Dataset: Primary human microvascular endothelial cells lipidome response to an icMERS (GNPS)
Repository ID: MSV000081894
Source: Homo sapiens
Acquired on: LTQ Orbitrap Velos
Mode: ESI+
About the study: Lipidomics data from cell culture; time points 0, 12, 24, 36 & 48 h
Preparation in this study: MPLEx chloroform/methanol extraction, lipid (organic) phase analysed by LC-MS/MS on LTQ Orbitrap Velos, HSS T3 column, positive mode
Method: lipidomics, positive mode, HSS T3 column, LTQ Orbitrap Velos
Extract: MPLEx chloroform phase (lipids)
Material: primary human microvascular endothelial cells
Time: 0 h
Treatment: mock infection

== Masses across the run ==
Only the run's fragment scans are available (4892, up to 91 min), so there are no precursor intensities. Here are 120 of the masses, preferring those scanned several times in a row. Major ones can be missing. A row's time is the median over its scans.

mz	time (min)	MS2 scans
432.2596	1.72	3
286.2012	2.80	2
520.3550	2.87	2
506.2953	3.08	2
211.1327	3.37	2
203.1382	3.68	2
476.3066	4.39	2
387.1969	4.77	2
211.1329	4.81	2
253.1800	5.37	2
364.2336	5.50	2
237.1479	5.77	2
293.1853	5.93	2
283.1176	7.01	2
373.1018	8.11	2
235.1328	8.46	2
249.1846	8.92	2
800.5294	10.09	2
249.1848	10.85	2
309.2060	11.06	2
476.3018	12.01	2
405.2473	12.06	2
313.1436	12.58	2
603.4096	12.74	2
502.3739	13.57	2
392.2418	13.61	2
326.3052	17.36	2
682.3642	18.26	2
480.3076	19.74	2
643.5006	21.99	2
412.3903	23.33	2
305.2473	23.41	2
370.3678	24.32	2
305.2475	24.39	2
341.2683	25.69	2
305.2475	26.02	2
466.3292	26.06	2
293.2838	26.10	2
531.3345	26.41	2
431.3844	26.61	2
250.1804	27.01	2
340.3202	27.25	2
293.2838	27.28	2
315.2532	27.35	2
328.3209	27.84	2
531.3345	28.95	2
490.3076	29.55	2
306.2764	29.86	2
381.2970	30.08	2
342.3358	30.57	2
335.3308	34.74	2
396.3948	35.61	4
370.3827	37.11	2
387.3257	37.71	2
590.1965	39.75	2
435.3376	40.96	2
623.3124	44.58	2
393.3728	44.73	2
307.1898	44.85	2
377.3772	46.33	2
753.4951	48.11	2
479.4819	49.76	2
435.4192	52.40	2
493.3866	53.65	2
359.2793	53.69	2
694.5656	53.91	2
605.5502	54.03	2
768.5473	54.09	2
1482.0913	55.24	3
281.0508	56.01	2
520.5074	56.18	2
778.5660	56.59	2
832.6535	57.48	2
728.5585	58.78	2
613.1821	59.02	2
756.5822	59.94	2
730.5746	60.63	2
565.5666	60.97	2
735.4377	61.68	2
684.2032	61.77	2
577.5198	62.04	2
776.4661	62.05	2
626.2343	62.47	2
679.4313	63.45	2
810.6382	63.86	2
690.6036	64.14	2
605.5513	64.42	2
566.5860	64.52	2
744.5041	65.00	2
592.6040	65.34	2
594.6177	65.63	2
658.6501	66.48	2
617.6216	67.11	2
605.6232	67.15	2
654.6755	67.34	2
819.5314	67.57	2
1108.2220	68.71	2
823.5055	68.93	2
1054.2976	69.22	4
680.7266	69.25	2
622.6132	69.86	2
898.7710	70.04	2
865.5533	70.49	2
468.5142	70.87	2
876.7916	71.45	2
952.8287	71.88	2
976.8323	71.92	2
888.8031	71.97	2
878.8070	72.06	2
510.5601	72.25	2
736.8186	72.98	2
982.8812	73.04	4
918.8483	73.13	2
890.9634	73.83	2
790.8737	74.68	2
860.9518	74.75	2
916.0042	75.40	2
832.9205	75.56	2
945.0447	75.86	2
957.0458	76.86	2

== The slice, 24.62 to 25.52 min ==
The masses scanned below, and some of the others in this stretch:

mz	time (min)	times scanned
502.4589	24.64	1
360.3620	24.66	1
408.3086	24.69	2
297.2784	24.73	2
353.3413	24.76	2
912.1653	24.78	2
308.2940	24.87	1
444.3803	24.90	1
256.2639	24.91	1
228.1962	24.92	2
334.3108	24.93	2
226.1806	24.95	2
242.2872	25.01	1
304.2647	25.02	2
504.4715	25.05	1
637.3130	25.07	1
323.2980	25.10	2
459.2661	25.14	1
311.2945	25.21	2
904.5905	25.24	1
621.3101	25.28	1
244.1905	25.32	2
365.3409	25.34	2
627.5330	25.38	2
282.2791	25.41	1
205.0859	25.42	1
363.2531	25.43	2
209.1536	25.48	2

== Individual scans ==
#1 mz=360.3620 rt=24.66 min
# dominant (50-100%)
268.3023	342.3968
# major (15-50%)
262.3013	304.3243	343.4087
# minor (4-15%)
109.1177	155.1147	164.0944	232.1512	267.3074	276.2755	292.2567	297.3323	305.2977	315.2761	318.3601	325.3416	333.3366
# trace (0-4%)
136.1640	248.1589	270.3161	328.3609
Ion formula probably C25H46N+.

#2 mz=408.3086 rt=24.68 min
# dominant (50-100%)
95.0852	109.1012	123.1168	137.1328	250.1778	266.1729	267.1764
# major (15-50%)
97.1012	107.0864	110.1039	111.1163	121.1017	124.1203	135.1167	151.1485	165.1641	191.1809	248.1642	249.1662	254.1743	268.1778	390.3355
Fragments with one fitting formula: 165.1641 C12H21+, 151.1485 C11H19+, 137.1328 C10H17+, 135.1167 C10H15+, 123.1168 C9H15+, 121.1017 C9H13+, 111.1163 C8H15+, 109.1012 C8H13+, 97.1012 C7H13+, 95.0852 C7H11+. No confident formula. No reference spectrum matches.

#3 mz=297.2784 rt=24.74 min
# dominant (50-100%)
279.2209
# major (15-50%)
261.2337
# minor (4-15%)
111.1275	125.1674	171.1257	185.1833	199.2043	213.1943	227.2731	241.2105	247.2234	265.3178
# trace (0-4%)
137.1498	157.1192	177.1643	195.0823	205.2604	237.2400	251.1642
Ion formula C19H37O2+; adduct and structure open. This scan alone may not settle the call. Much of the strong signal is not assigned to this ion.

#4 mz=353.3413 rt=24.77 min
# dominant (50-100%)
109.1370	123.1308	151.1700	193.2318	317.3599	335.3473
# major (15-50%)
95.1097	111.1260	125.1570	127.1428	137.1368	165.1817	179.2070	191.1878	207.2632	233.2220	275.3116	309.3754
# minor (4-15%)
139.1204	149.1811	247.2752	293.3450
Ion formula C23H45O2+; adduct and structure open. This scan alone may not settle the call. Much of the strong signal is not assigned to this ion.

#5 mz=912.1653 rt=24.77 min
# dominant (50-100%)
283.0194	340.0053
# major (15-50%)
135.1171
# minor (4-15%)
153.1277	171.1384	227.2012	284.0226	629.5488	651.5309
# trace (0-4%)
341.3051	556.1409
[M+H]+ of C27H44N7O20P3S; a weak lead is 3-Hydroxy-3-methylglutaryl-CoA, CC(O)(CC(=O)O)CC(=O)SCCNC(=O)CCNC(=O)C(O)C(C)(C)COP(=O)(O)OP(=O)(O)OCC1OC(n2cnc3c(N)ncnc32)C(O)C1OP(=O)(O)O or something close to it. (p = 0.56). Class: Fatty Acyls. This scan alone may not settle the call.
Assigned peaks:
  227.2012 C14H27O2+
  171.1384 C10H19O2+
  153.1277 C10H17O+
  135.1171 C10H15+
Possible structures for C27H44N7O20P3S [M+H]+ (probability):
  3-Hydroxy-3-methylglutaryl-CoA, CC(O)(CC(=O)O)CC(=O)SCCNC(=O)CCNC(=O)C(O)C(C)(C)COP(=O)(O)OP(=O)(O)OCC1OC(n2cnc3c(N)ncnc32)C(O)C1OP(=O)(O)O 0.24
  3-Hydroxyadipyl-CoA, CC(C)(COP(=O)(O)OP(=O)(O)OCC1OC(n2cnc3c(N)ncnc32)C(O)C1OP(=O)(O)O)C(O)C(=O)NCCC(=O)NCCSC(=O)CC(O)CCC(=O)O 0.04
  something else 0.72

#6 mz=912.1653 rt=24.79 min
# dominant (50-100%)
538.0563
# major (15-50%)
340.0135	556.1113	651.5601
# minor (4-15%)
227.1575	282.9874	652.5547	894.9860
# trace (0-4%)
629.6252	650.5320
[M+H]+ of C27H44N7O20P3S; a weak lead is 3-Hydroxy-3-methylglutaryl-CoA, CC(O)(CC(=O)O)CC(=O)SCCNC(=O)CCNC(=O)C(O)C(C)(C)COP(=O)(O)OP(=O)(O)OCC1OC(n2cnc3c(N)ncnc32)C(O)C1OP(=O)(O)O or something close to it. (p = 0.60). Class: Fatty Acyls.
Assigned peaks:
  227.1575 C12H23N2S+
Possible structures for C27H44N7O20P3S [M+H]+ (probability):
  3-Hydroxy-3-methylglutaryl-CoA, CC(O)(CC(=O)O)CC(=O)SCCNC(=O)CCNC(=O)C(O)C(C)(C)COP(=O)(O)OP(=O)(O)OCC1OC(n2cnc3c(N)ncnc32)C(O)C1OP(=O)(O)O 0.39
  3-Hydroxyadipyl-CoA, CC(C)(COP(=O)(O)OP(=O)(O)OCC1OC(n2cnc3c(N)ncnc32)C(O)C1OP(=O)(O)O)C(O)C(=O)NCCC(=O)NCCSC(=O)CC(O)CCC(=O)O 0.07
  2-hydroxyadipoyl-CoA, CC(C)(COP(=O)(O)OP(=O)(O)OCC1OC(n2cnc3c(N)ncnc32)C(O)C1OP(=O)(O)O)C(O)C(=O)NCCC(=O)NCCSC(=O)C(O)CCCC(=O)O 0.03
  CC(O)(CCC(=O)SCCNC(=O)CCNC(=O)C(O)C(C)(C)COP(=O)(O)OP(=O)(O)OCC1OC(n2cnc3c(N)ncnc32)C(O)C1OP(=O)(O)O)C(=O)O 0.03
  something else 0.48

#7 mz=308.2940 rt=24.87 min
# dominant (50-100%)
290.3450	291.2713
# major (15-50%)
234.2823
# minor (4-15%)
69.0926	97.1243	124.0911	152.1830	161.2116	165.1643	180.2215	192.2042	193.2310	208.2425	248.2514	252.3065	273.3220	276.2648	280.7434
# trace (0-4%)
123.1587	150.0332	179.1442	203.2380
Ion formula C20H38NO+; adduct and structure open. This scan alone may not settle the call. Much of the strong signal is not assigned to this ion.

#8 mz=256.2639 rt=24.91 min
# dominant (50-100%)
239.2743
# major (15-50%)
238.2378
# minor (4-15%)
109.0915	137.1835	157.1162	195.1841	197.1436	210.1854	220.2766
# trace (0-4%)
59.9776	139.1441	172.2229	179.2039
Ion formula probably C16H34NO+. This scan alone may not settle the call. Much of the strong signal is not assigned to this ion.

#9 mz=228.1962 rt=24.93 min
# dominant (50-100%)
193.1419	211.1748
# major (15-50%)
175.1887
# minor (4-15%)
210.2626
Ion formula probably C13H26NO2+. This scan alone may not settle the call. Much of the strong signal is not assigned to this ion.

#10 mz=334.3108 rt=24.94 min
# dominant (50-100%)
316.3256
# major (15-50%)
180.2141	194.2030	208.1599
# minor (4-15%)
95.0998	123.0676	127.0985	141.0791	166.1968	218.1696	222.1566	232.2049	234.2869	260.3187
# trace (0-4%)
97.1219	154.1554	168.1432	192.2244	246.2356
Ion formula C22H40NO+; adduct and structure open. This scan alone may not settle the call. Much of the strong signal is not assigned to this ion.

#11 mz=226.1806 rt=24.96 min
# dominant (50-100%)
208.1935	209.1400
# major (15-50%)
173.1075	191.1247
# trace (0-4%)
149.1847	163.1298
Ion formula C13H24NO2+; adduct and structure open. This scan alone may not settle the call. Much of the strong signal is not assigned to this ion.

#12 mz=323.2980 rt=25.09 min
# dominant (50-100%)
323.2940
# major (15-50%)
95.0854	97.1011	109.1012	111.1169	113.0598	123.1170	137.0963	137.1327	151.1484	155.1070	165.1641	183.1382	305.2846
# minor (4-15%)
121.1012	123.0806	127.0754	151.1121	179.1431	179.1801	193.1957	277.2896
Fragments with one fitting formula: 123.1170 C9H15+, 123.0806 C8H11O+, 121.1012 C9H13+, 113.0598 C6H9O2+, 111.1169 C8H15+, 109.1012 C8H13+, 97.1011 C7H13+, 95.0854 C7H11+. No confident formula. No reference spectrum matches.

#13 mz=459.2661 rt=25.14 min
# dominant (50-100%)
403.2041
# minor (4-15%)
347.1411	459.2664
Ion formula probably C27H40O4P+. (p = 0.54).
Assigned peaks:
  459.2664 C27H40O4P+ precursor
  403.2041 C23H32O4P+ loss of C4H8
  347.1411 C19H24O4P+

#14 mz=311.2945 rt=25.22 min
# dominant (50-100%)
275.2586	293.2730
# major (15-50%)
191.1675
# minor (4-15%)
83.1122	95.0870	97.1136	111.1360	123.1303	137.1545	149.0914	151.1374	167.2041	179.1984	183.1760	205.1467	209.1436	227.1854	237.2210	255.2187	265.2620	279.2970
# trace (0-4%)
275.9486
Ion formula probably C20H39O2+. Much of the strong signal is not assigned to this ion.

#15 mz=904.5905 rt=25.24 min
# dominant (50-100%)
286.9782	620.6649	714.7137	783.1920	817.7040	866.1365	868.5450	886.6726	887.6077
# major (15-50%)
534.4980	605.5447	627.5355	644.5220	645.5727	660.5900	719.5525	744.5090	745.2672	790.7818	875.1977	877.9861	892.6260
Ion formula probably C47H87NO13P+.

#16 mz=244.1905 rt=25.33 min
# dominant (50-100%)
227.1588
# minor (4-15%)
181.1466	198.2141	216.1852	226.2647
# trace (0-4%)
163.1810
Ion formula probably C13H26NO3+. Much of the strong signal is not assigned to this ion.

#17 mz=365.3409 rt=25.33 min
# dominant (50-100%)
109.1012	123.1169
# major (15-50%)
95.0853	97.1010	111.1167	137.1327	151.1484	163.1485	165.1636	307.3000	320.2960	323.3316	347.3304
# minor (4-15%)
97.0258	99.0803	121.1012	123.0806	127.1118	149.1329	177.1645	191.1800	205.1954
Likely formula C24H44O2 ([M+H]+, ion C24H45O2+). (p = 0.81).
Assigned peaks:
  347.3304 C24H43O+ loss of H2O
  323.3316 C22H43O+ loss of C2H2O
  307.3000 C21H39O+ loss of C3H6O
  205.1954 C15H25+
  191.1800 C14H23+
  177.1645 C13H21+
  165.1636 C12H21+
  163.1485 C12H19+
  151.1484 C11H19+
  149.1329 C11H17+
  137.1327 C10H17+
  127.1118 C8H15O+
  123.1169 C9H15+
  123.0806 C8H11O+
  121.1012 C9H13+
  111.1167 C8H15+
  109.1012 C8H13+
  99.0803 C6H11O+
  97.1010 C7H13+
  95.0853 C7H11+

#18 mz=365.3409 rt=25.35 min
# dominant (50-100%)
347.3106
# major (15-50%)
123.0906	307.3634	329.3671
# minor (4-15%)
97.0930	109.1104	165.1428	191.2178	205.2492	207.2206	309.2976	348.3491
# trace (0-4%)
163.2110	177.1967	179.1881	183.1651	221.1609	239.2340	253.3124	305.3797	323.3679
Ion formula C24H45O2+; adduct and structure open. This scan alone may not settle the call. Much of the strong signal is not assigned to this ion.

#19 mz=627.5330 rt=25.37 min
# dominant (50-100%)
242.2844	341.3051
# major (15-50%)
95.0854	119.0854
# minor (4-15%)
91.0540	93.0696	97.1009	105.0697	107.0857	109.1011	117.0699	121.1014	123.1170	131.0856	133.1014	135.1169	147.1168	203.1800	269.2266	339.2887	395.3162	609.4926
Ion formula C41H71O4+; adduct and structure open. (p = 0.96). Class: Glycerolipids.
Assigned peaks:
  395.3162 C24H43O4+
  341.3051 C21H41O3+
  339.2887 C21H39O3+
  269.2266 C20H29+
  203.1800 C15H23+
  147.1168 C11H15+
  135.1169 C10H15+
  133.1014 C10H13+
  131.0856 C10H11+
  123.1170 C9H15+
  121.1014 C9H13+
  119.0854 C9H11+
  117.0699 C9H9+
  109.1011 C8H13+
  107.0857 C8H11+
  105.0697 C8H9+
  97.1009 C7H13+
  95.0854 C7H11+
  93.0696 C7H9+
  91.0540 C7H7+

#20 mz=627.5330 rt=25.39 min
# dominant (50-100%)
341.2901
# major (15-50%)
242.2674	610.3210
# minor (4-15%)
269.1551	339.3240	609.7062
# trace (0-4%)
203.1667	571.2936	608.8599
Ion formula C41H71O4+; adduct and structure open. This scan alone may not settle the call. Much of the strong signal is not assigned to this ion.

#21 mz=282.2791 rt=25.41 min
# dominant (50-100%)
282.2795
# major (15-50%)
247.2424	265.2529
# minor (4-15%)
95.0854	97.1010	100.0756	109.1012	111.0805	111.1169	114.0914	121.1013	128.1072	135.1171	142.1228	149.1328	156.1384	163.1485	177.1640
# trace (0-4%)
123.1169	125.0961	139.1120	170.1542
Tentatively the lipid FA 18:1 amide (C18H35NO, [M+H]+). (p = 0.61).
Assigned peaks:
  282.2795 C18H36NO+ precursor
  265.2529 C18H33O+ loss of NH3
  247.2424 C18H31+ loss of H2O + NH3
  170.1542 C10H20NO+
  156.1384 C9H18NO+
  149.1328 C11H17+
  142.1228 C8H16NO+
  139.1120 C9H15O+
  135.1171 C10H15+
  128.1072 C7H14NO+
  125.0961 C8H13O+
  123.1169 C9H15+
  121.1013 C9H13+
  114.0914 C6H12NO+
  111.1169 C8H15+
  111.0805 C7H11O+
  109.1012 C8H13+
  100.0756 C5H10NO+
  97.1010 C7H13+
  95.0854 C7H11+

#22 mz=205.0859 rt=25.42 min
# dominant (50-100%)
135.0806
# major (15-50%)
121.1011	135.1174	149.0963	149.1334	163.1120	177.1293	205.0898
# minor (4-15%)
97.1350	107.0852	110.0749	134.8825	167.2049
Ion formula probably C12H13O3+. (p = 0.51).
Assigned peaks:
  149.0963 C10H13O+ loss of C2O2
  135.0806 C9H11O+ loss of C3H2O2
  121.1011 C9H13+ loss of C3O3
  107.0852 C8H11+ loss of C4H2O3

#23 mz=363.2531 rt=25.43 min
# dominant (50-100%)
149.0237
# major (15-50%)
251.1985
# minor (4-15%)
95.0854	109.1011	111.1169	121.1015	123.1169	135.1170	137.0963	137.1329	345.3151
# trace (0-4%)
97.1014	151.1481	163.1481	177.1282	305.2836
Likely formula C22H34O4 ([M+H]+, ion C22H35O4+). (p = 0.94). Class: Benzene and substituted derivatives.
Assigned peaks:
  149.0237 C8H5O3+
  137.1329 C10H17+
  137.0963 C9H13O+
  135.1170 C10H15+
  123.1169 C9H15+
  121.1015 C9H13+
  111.1169 C8H15+
  109.1011 C8H13+
  95.0854 C7H11+

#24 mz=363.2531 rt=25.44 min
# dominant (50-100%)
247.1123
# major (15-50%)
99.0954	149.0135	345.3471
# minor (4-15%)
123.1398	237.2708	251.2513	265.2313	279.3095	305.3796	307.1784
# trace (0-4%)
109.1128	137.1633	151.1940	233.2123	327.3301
Ion formula C22H35O4+; adduct and structure open. This scan alone may not settle the call. Much of the strong signal is not assigned to this ion.

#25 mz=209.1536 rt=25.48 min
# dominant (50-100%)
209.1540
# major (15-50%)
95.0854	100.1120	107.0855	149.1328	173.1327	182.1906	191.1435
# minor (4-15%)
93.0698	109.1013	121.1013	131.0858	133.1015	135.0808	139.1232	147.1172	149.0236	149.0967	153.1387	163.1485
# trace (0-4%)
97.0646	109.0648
Likely formula C13H20O2 ([M+H]+, ion C13H21O2+). (p = 0.75).
Assigned peaks:
  209.1540 C13H21O2+ precursor
  191.1435 C13H19O+ loss of H2O
  173.1327 C13H17+ loss of 2 H2O
  163.1485 C12H19+ loss of CH2O2
  149.1328 C11H17+ loss of C2H4O2
  149.0967 C10H13O+ loss of C3H8O
  147.1172 C11H15+ loss of C2H6O2
  135.0808 C9H11O+ loss of C4H10O
  133.1015 C10H13+ loss of C3H8O2
  131.0858 C10H11+
  121.1013 C9H13+ loss of C4H8O2
  109.1013 C8H13+
  109.0648 C7H9O+
  107.0855 C8H11+
  97.0646 C6H9O+
  95.0854 C7H11+
  93.0698 C7H9+

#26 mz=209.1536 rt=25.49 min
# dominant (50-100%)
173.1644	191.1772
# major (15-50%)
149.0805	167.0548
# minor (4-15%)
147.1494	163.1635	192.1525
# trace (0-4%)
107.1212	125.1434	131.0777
Ion formula C13H21O2+; adduct and structure open. This scan alone may not settle the call. Much of the strong signal is not assigned to this ion.

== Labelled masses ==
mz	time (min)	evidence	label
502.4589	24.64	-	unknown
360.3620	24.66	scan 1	tentatively C25H46N+
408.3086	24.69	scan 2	unknown
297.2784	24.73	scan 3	probably C19H37O2+ (the spectrum may be mixed)
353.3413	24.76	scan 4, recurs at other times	probably C23H45O2+ (the spectrum may be mixed) (perhaps background, or a peak's tail)
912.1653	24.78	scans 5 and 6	tentatively 3-Hydroxy-3-methylglutaryl-CoA or an isomer, C27H44N7O20P3S [M+H]+
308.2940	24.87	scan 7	probably C20H38NO+ (the spectrum may be mixed)
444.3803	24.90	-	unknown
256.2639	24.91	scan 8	tentatively C16H34NO+ (the spectrum may be mixed)
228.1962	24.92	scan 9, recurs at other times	tentatively C13H26NO2+ (the spectrum may be mixed) (perhaps background, or a peak's tail)
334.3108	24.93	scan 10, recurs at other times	probably C22H40NO+ (the spectrum may be mixed) (perhaps background, or a peak's tail)
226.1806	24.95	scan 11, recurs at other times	probably C13H24NO2+ (the spectrum may be mixed) (perhaps background, or a peak's tail)
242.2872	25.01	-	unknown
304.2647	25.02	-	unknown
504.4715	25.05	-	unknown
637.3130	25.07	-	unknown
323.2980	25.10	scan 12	unknown
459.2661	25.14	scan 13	tentatively C27H40O4P+
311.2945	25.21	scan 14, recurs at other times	tentatively C20H39O2+ (the spectrum may be mixed) (perhaps background, or a peak's tail)
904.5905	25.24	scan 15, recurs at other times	tentatively C47H87NO13P+ (perhaps background, or a peak's tail)
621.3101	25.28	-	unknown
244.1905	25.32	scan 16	tentatively C13H26NO3+ (the spectrum may be mixed)
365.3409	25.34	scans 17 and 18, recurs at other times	probably C24H44O2 [M+H]+ (perhaps background, or a peak's tail)
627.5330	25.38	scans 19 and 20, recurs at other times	C41H71O4+ (perhaps background, or a peak's tail)
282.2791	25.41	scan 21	tentatively FA 18:1 amide, C18H35NO [M+H]+, usually a lab contaminant
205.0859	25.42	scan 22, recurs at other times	tentatively C12H13O3+ (perhaps background, or a peak's tail)
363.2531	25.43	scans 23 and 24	probably C22H34O4 [M+H]+
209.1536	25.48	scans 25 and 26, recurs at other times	probably C13H20O2 [M+H]+ (perhaps background, or a peak's tail)